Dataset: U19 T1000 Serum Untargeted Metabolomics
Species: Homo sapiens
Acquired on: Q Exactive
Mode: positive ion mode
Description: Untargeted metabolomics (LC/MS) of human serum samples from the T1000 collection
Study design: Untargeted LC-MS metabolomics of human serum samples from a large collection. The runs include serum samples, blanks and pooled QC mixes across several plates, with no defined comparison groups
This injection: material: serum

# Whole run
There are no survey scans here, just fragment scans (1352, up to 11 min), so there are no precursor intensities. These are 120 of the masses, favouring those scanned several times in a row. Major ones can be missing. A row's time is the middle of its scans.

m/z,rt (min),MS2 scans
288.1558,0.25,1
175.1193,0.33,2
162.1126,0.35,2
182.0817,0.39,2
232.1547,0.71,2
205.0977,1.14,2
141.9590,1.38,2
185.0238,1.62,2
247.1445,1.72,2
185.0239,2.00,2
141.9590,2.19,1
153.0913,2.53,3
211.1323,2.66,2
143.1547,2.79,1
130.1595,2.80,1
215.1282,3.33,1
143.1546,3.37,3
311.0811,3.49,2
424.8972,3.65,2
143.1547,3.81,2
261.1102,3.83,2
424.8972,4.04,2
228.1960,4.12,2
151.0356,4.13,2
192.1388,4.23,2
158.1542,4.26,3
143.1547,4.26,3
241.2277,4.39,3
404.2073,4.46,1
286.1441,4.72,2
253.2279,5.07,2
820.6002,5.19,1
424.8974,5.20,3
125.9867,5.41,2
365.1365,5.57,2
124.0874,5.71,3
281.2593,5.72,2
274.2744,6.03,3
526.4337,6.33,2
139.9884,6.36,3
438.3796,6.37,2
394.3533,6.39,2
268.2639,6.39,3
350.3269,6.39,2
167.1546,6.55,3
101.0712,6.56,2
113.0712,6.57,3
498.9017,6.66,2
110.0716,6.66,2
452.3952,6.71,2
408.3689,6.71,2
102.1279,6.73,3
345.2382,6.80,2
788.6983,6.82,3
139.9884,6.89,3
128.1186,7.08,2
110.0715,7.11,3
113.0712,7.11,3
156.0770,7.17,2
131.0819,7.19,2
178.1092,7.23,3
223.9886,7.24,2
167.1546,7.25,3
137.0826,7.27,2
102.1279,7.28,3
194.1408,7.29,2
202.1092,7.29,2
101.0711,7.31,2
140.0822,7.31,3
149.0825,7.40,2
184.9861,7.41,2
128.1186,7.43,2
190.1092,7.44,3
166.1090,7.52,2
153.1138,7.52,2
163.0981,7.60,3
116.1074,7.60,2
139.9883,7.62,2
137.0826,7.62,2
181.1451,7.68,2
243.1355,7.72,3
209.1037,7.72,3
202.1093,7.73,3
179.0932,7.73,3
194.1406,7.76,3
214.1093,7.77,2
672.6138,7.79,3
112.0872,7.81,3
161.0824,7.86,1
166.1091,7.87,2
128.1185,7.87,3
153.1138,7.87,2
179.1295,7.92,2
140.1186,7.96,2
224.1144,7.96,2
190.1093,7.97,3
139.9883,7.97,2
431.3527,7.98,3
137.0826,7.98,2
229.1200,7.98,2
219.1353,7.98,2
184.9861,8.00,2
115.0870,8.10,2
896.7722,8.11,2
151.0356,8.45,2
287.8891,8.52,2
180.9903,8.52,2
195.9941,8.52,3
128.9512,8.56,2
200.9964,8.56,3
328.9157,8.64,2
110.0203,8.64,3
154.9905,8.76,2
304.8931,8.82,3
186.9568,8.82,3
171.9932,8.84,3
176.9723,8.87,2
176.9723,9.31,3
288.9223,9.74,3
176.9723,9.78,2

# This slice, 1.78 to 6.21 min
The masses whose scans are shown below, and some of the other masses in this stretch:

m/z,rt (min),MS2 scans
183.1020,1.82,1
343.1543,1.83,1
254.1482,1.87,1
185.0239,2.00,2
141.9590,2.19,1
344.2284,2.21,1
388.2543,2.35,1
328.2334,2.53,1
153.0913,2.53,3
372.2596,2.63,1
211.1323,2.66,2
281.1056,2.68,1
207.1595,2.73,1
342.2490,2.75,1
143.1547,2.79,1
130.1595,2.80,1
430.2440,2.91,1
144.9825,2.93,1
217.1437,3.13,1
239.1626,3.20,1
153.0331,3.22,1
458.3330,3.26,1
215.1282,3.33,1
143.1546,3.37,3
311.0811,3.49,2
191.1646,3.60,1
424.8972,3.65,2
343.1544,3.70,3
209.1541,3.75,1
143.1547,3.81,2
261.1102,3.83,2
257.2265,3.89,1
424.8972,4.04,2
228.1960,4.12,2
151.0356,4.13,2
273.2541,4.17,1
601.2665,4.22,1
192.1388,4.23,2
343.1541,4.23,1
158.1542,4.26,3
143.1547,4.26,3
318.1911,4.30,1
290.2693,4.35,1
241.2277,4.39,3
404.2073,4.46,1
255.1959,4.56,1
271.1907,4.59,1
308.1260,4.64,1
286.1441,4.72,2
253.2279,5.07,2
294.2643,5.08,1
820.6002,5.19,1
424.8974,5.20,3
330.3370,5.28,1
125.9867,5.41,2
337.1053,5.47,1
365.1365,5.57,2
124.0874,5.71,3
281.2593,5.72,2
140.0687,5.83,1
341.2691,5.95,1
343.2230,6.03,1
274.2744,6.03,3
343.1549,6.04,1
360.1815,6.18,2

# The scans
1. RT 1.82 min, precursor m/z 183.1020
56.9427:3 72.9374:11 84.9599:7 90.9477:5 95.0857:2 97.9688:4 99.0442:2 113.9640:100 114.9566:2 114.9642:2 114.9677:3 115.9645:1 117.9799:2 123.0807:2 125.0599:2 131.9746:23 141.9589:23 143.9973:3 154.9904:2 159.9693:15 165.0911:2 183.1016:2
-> Likely inorganic or metal-containing ion. Estimated probability 0.80.

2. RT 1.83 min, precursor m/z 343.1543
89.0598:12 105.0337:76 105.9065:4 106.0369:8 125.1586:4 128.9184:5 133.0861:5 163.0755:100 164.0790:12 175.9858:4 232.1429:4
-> [M+H]+ of C20H22O5; best candidate, uncertain: Di(propylene glycol) dibenzoate, CC(COCC(C)OC(=O)c1ccccc1)OC(=O)c1ccccc1. Estimated probability 0.60. Class: Benzene and substituted derivatives.
Fragment ions: 105.0337 = C7H5O+ | 163.0755 = C10H11O2+ loss of C10H12O3
Ranked candidates for C20H22O5 [M+H]+: 0.60 Di(propylene glycol) dibenzoate, CC(COCC(C)OC(=O)c1ccccc1)OC(=O)c1ccccc1 | 0.11 2-(2-benzoyloxypropoxy)propyl benzoate, CC(COC(=O)c1ccccc1)OCC(C)OC(=O)c1ccccc1 | 0.10 3-(3-benzoyloxypropoxy)propyl benzoate, O=C(OCCCOCCCOC(=O)c1ccccc1)c1ccccc1 | 0.09 2-(1-benzoyloxypropan-2-yloxy)propyl benzoate, CC(COC(=O)c1ccccc1)OC(C)COC(=O)c1ccccc1 | 0.10 other

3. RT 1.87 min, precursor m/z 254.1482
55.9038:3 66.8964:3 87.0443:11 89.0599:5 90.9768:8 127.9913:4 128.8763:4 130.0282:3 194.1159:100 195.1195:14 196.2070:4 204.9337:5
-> Small ions: 89.0599 C4H9O2+, 87.0443 C4H7O2+.

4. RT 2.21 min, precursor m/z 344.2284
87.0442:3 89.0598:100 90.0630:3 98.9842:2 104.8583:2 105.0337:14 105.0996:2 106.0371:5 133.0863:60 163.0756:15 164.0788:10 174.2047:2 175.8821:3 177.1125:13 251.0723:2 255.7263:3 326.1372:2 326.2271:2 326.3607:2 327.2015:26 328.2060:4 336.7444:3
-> Likely heptaethylene glycol, OCCOCCOCCOCCOCCOCCOCCO (C14H30O8, [M+NH4]+). Estimated probability 0.86.
Fragment ions: 89.0598 = C4H9O2+ (piece *CCOCCO) | 105.0337 = C7H5O+ | 133.0863 = C6H13O3+ (piece *CCOCCOCCO) | 163.0756 = C10H11O2+ | 177.1125 = C8H17O4+ (piece *CCOCCOCCOCCO) | 327.2015 = C14H31O8+ loss of NH3
Ranked candidates for C14H30O8 [M+NH4]+: 0.86 heptaethylene glycol, OCCOCCOCCOCCOCCOCCOCCO | 0.14 other

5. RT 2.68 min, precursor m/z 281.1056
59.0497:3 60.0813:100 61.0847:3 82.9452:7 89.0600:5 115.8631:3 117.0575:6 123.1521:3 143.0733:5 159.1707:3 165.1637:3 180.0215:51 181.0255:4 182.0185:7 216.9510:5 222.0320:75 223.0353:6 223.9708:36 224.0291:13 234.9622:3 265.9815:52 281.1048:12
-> Likely formula C14H18ClN2O2 ([M]+, ion C14H18ClN2O2+). Estimated probability 0.81.
Fragment ions: 60.0813 = C3H10N+ | 180.0215 = C9H7ClNO+ loss of C5H11NO | 222.0320 = C11H9ClNO2+ loss of C3H9N | 281.1048 = C14H18ClN2O2+ (precursor)
Ranked candidates for C14H18ClN2O2 [M]+: 0.08 C[N+](C)(C)C(Cc1c[nH]c2ccc(Cl)cc12)C(=O)O (in silico) | 0.08 C[N+](C)(C)C(Cc1c[nH]c2c(Cl)cccc12)C(=O)O (in silico) | 0.84 other

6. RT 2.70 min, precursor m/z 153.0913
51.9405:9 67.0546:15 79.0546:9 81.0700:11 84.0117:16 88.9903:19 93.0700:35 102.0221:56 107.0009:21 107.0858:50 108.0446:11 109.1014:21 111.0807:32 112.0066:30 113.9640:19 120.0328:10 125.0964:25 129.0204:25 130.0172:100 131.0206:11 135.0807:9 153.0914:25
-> Ion formula C9H13O2+; adduct and structure open. A better scan would help confirm this. Much of the strong signal is not assigned to this ion.

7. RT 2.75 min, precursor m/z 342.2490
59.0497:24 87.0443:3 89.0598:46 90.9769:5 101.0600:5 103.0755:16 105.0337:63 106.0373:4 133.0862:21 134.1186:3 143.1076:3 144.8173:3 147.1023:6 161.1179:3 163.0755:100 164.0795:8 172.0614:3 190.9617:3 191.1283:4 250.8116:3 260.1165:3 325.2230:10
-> Likely formula C15H32O7 ([M+NH4]+, ion C15H36NO7+). A better scan would help confirm this. Estimated probability 0.81.
Fragment ions: 59.0497 = C3H7O+ | 89.0598 = C4H9O2+ | 101.0600 = C5H9O2+ | 103.0755 = C5H11O2+ | 105.0337 = C7H5O+ | 133.0862 = C6H13O3+ | 147.1023 = C7H15O3+ | 163.0755 = C10H11O2+ | 325.2230 = C15H33O7+ loss of NH3
Ranked candidates for C15H32O7 [M+NH4]+: 0.22 CCOCCOCCOCCOCCOCCOCCOC | 0.78 other

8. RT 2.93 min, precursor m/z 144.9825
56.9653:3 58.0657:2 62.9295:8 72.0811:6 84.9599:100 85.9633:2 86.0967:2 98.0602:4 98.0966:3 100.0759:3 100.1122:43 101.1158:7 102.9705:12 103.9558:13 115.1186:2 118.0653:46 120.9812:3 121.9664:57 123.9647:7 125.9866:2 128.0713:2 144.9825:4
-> Likely inorganic or metal-containing ion. Estimated probability 0.80.

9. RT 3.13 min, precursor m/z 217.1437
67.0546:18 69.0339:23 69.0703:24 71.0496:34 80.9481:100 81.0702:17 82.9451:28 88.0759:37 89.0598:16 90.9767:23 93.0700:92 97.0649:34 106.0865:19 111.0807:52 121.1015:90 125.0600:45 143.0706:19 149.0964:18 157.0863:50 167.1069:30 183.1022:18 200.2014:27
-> Likely formula C11H20O4 ([M+H]+, ion C11H21O4+). Estimated probability 0.97.
Fragment ions: 67.0546 = C5H7+ loss of C6H14O4 | 69.0339 = C4H5O+ loss of C7H16O3 | 69.0703 = C5H9+ loss of C6H12O4 | 71.0496 = C4H7O+ loss of C7H14O3 | 81.0702 = C6H9+ loss of C5H12O4 | 89.0598 = C4H9O2+ loss of C7H12O2 | 93.0700 = C7H9+ | 97.0649 = C6H9O+ loss of C5H12O3 | 111.0807 = C7H11O+ loss of C4H10O3 | 121.1015 = C9H13+ | 143.0706 = C7H11O3+ loss of C4H10O | 149.0964 = C10H13O+ | 157.0863 = C8H13O3+ loss of C3H8O | 167.1069 = C10H15O2+ | 183.1022 = C10H15O3+
Ranked candidates for C11H20O4 [M+H]+: 0.29 COC(=O)C(C)C1CCC(CC(C)O)O1 | 0.05 COC(=O)C(C)C1CCC(C(C)CO)O1 | 0.05 methyl 2-(4-hydroxy-2,6-dimethyloxan-4-yl)propanoate, COC(=O)C(C)C1(O)CC(C)OC(C)C1 | 0.03 methyl 4-hydroxy-2-methyl-4-(5-methyloxolan-2-yl)butanoate, COC(=O)C(C)CC(O)C1CCC(C)O1 | 0.03 COC(=O)C(C)C1CCC(C)C(CO)O1 | 0.55 other

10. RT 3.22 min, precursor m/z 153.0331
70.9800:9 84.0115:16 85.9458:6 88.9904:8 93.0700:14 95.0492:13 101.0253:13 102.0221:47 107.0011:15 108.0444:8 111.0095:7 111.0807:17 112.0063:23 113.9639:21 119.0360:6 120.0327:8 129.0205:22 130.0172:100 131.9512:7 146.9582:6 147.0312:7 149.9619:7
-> No confident match or formula.

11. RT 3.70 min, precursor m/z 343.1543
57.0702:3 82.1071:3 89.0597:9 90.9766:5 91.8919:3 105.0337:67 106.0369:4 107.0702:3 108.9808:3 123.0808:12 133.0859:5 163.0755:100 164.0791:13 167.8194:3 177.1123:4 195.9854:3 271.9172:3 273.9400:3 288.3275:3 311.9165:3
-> [M+H]+ of C20H22O5; best candidate, uncertain: Di(propylene glycol) dibenzoate, CC(COCC(C)OC(=O)c1ccccc1)OC(=O)c1ccccc1. Estimated probability 0.59. Class: Benzene and substituted derivatives.
Fragment ions: 105.0337 = C7H5O+ | 123.0808 = C8H11O+ | 163.0755 = C10H11O2+ loss of C10H12O3
Ranked candidates for C20H22O5 [M+H]+: 0.59 Di(propylene glycol) dibenzoate, CC(COCC(C)OC(=O)c1ccccc1)OC(=O)c1ccccc1 | 0.11 2-(2-benzoyloxypropoxy)propyl benzoate, CC(COC(=O)c1ccccc1)OCC(C)OC(=O)c1ccccc1 | 0.10 3-(3-benzoyloxypropoxy)propyl benzoate, O=C(OCCCOCCCOC(=O)c1ccccc1)c1ccccc1 | 0.09 2-(1-benzoyloxypropan-2-yloxy)propyl benzoate, CC(COC(=O)c1ccccc1)OC(C)COC(=O)c1ccccc1 | 0.11 other

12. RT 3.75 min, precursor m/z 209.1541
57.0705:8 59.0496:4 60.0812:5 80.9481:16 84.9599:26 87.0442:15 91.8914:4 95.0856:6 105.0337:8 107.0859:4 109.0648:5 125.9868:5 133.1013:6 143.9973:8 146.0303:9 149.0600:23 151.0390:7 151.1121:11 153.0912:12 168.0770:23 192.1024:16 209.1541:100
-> Best ion formula, uncertain: C13H21O2+. A better scan would help confirm this.

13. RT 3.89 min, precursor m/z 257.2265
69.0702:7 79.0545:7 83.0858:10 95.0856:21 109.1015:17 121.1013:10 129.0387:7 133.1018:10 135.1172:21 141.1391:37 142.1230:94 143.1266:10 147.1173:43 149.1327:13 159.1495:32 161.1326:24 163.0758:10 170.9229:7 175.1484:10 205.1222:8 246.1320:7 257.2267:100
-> Best ion formula, uncertain: C19H29+.

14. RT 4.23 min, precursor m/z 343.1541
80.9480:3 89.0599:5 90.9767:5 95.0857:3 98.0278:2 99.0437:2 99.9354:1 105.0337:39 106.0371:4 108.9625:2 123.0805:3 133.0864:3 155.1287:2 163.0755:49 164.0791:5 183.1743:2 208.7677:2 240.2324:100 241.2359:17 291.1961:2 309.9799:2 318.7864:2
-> Best ion formula, uncertain: C20H23O5+. This ion alone may not settle the call. Much of the strong signal is not assigned to this ion.

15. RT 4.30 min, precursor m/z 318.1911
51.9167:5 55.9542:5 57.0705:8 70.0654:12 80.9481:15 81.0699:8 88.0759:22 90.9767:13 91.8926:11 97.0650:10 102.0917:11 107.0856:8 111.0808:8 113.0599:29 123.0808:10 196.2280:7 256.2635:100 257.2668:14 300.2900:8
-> Best ion formula, uncertain: C15H28NO6+. The call may need more than this one scan.

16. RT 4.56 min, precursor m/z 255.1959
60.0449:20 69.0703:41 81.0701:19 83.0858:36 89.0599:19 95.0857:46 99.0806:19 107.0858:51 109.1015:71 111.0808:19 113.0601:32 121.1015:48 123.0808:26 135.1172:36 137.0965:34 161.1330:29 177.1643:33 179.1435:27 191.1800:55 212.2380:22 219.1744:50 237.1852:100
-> Likely formula C15H26O3 ([M+H]+, ion C15H27O3+). Estimated probability 0.87.
Fragment ions: 69.0703 = C5H9+ loss of C10H18O3 | 81.0701 = C6H9+ loss of C9H18O3 | 83.0858 = C6H11+ loss of C9H16O3 | 95.0857 = C7H11+ loss of C8H16O3 | 99.0806 = C6H11O+ loss of C9H16O2 | 107.0858 = C8H11+ loss of C7H16O3 | 109.1015 = C8H13+ loss of C7H14O3 | 111.0808 = C7H11O+ loss of C8H16O2 | 113.0601 = C6H9O2+ loss of C9H18O | 121.1015 = C9H13+ loss of C6H14O3 | 123.0808 = C8H11O+ loss of C7H16O2 | 135.1172 = C10H15+ loss of C5H12O3 | 137.0965 = C9H13O+ loss of C6H14O2 | 161.1330 = C12H17+ | 177.1643 = C13H21+ loss of C2H6O3 | 179.1435 = C12H19O+ loss of C3H8O2 | 191.1800 = C14H23+ loss of CH2O2 + H2O | 219.1744 = C15H23O+ loss of 2 H2O | 237.1852 = C15H25O2+ loss of H2O

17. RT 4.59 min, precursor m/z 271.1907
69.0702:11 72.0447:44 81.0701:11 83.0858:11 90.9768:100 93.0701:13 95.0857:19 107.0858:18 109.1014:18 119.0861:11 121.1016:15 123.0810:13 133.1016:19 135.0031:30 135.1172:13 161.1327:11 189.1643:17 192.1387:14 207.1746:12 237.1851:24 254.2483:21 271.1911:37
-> Best ion formula, uncertain: C15H27O4+. Possibly formed in the source.

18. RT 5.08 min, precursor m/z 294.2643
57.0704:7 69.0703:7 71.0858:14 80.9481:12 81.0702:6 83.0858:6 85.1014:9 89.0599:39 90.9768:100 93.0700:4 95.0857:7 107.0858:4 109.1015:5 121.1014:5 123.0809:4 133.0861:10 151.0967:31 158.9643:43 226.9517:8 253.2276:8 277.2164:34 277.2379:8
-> Likely formula C15H32O4 ([M+NH4]+, ion C15H36NO4+). Much of the strong signal is not assigned to this ion.

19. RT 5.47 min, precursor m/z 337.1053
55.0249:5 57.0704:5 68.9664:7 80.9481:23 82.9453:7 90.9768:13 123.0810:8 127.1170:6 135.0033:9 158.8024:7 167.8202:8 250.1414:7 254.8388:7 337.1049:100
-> Ion formula C18H18NaO5+; adduct and structure open. This ion alone may not settle the call.

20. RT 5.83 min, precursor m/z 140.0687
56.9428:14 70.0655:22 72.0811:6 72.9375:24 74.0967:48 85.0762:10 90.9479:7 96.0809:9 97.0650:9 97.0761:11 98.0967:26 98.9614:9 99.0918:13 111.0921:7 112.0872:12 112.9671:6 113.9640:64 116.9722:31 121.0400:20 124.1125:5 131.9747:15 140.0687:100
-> Small ions: 72.0811 C4H10N+, 70.0655 C4H8N+. Commonly read as 70.0655 (proline immonium), though other structures fit.

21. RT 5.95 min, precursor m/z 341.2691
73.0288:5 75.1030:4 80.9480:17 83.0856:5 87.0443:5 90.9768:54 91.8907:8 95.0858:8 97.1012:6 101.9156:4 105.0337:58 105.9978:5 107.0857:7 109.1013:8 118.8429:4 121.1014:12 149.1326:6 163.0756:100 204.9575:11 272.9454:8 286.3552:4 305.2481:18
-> Neutral losses: 2 H2O to 305.2481. Small ions: 149.1326 C11H17+, 121.1014 C9H13+, 109.1013 C8H13+, 107.0857 C8H11+, 97.1012 C7H13+, 95.0858 C7H11+, 87.0443 C4H7O2+, 83.0856 C6H11+, 73.0288 C3H5O2+.

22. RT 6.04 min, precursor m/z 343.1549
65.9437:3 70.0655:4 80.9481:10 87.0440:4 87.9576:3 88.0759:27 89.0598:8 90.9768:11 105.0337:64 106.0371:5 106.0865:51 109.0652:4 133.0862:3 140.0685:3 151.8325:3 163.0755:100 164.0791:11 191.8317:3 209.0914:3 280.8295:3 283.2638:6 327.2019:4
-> [M+H]+ of C20H22O5; probably Di(propylene glycol) dibenzoate, CC(COCC(C)OC(=O)c1ccccc1)OC(=O)c1ccccc1 or a near isomer. Estimated probability 0.87.
Fragment ions: 87.0440 = C4H7O2+ | 105.0337 = C7H5O+ | 163.0755 = C10H11O2+ loss of C10H12O3
Ranked candidates for C20H22O5 [M+H]+: 0.19 Di(propylene glycol) dibenzoate, CC(COCC(C)OC(=O)c1ccccc1)OC(=O)c1ccccc1 | 0.19 2-(2-benzoyloxypropoxy)propyl benzoate, CC(COC(=O)c1ccccc1)OCC(C)OC(=O)c1ccccc1 | 0.06 3-(3-benzoyloxypropoxy)propyl benzoate, O=C(OCCCOCCCOC(=O)c1ccccc1)c1ccccc1 | 0.04 2-(1-benzoyloxypropan-2-yloxy)propyl benzoate, CC(COC(=O)c1ccccc1)OC(C)COC(=O)c1ccccc1 | 0.52 other

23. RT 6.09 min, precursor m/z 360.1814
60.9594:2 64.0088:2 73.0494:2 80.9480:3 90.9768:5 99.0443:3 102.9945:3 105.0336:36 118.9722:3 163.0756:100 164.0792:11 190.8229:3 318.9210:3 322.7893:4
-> Best ion formula, uncertain: C20H26NO5+. This ion alone may not settle the call. Estimated probability 0.90.
Fragment ions: 105.0336 = C7H5O+ | 163.0756 = C10H11O2+ loss of C10H15NO3

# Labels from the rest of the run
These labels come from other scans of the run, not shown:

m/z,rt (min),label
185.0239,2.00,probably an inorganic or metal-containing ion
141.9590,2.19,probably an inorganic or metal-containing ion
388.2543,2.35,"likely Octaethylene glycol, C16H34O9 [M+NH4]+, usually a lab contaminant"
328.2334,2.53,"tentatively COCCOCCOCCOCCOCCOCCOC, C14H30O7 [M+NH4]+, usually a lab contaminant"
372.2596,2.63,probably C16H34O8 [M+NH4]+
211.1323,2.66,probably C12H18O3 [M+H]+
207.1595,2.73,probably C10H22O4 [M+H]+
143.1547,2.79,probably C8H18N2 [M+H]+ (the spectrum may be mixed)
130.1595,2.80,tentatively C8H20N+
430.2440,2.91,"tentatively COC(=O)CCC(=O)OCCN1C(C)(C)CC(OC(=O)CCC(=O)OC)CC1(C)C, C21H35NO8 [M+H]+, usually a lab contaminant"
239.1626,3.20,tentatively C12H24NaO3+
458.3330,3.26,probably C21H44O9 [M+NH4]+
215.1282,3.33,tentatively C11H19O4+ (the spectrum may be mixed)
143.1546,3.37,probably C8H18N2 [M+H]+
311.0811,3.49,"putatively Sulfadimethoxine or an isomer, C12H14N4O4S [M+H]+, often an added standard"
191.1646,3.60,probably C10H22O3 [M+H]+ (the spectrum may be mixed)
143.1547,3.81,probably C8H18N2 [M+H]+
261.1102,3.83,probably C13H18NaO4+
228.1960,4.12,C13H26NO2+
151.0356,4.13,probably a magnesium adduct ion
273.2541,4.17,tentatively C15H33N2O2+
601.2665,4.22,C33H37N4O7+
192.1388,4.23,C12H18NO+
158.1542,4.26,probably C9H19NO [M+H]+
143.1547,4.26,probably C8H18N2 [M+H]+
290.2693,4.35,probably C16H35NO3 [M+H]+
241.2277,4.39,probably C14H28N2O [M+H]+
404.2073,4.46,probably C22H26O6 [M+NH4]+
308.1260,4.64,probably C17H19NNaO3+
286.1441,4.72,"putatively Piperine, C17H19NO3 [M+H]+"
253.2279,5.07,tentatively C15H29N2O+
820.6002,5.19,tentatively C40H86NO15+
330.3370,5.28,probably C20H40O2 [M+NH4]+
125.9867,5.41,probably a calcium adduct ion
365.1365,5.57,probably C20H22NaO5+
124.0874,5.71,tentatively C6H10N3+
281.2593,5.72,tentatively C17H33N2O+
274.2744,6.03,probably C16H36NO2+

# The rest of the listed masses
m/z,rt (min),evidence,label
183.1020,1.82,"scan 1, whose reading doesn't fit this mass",no label
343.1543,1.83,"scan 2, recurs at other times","tentatively Di(propylene glycol) dibenzoate, C20H22O5 [M+H]+, usually a lab contaminant (perhaps background, or a peak's tail)"
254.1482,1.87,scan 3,no label
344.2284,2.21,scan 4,"likely heptaethylene glycol, C14H30O8 [M+NH4]+, usually a lab contaminant"
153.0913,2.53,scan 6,probably C9H13O2+ (the spectrum may be mixed)
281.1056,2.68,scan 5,probably C14H18ClN2O2 [M]+
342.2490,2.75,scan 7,probably C15H32O7 [M+NH4]+
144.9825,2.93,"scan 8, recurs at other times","probably an inorganic or metal-containing ion (perhaps background, or a peak's tail)"
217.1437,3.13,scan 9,probably C11H20O4 [M+H]+
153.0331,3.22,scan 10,no label
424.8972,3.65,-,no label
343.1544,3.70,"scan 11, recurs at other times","tentatively Di(propylene glycol) dibenzoate, C20H22O5 [M+H]+, usually a lab contaminant (perhaps background, or a peak's tail)"
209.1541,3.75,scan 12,tentatively C13H21O2+
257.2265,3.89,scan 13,tentatively C19H29+
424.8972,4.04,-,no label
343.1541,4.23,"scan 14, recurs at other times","tentatively C20H23O5+ (the spectrum may be mixed) (perhaps background, or a peak's tail)"
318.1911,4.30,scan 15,tentatively C15H28NO6+
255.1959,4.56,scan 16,probably C15H26O3 [M+H]+
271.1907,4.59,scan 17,tentatively C15H27O4+
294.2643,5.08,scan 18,probably C15H32O4 [M+NH4]+ (the spectrum may be mixed)
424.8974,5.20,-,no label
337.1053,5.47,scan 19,probably C18H18NaO5+
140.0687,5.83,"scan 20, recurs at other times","no label (perhaps background, or a peak's tail)"
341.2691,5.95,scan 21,no label
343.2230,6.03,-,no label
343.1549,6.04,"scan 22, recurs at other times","likely Di(propylene glycol) dibenzoate or an isomer, C20H22O5 [M+H]+, usually a lab contaminant (perhaps background, or a peak's tail)"
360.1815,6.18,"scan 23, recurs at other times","tentatively C20H26NO5+ (perhaps background, or a peak's tail)"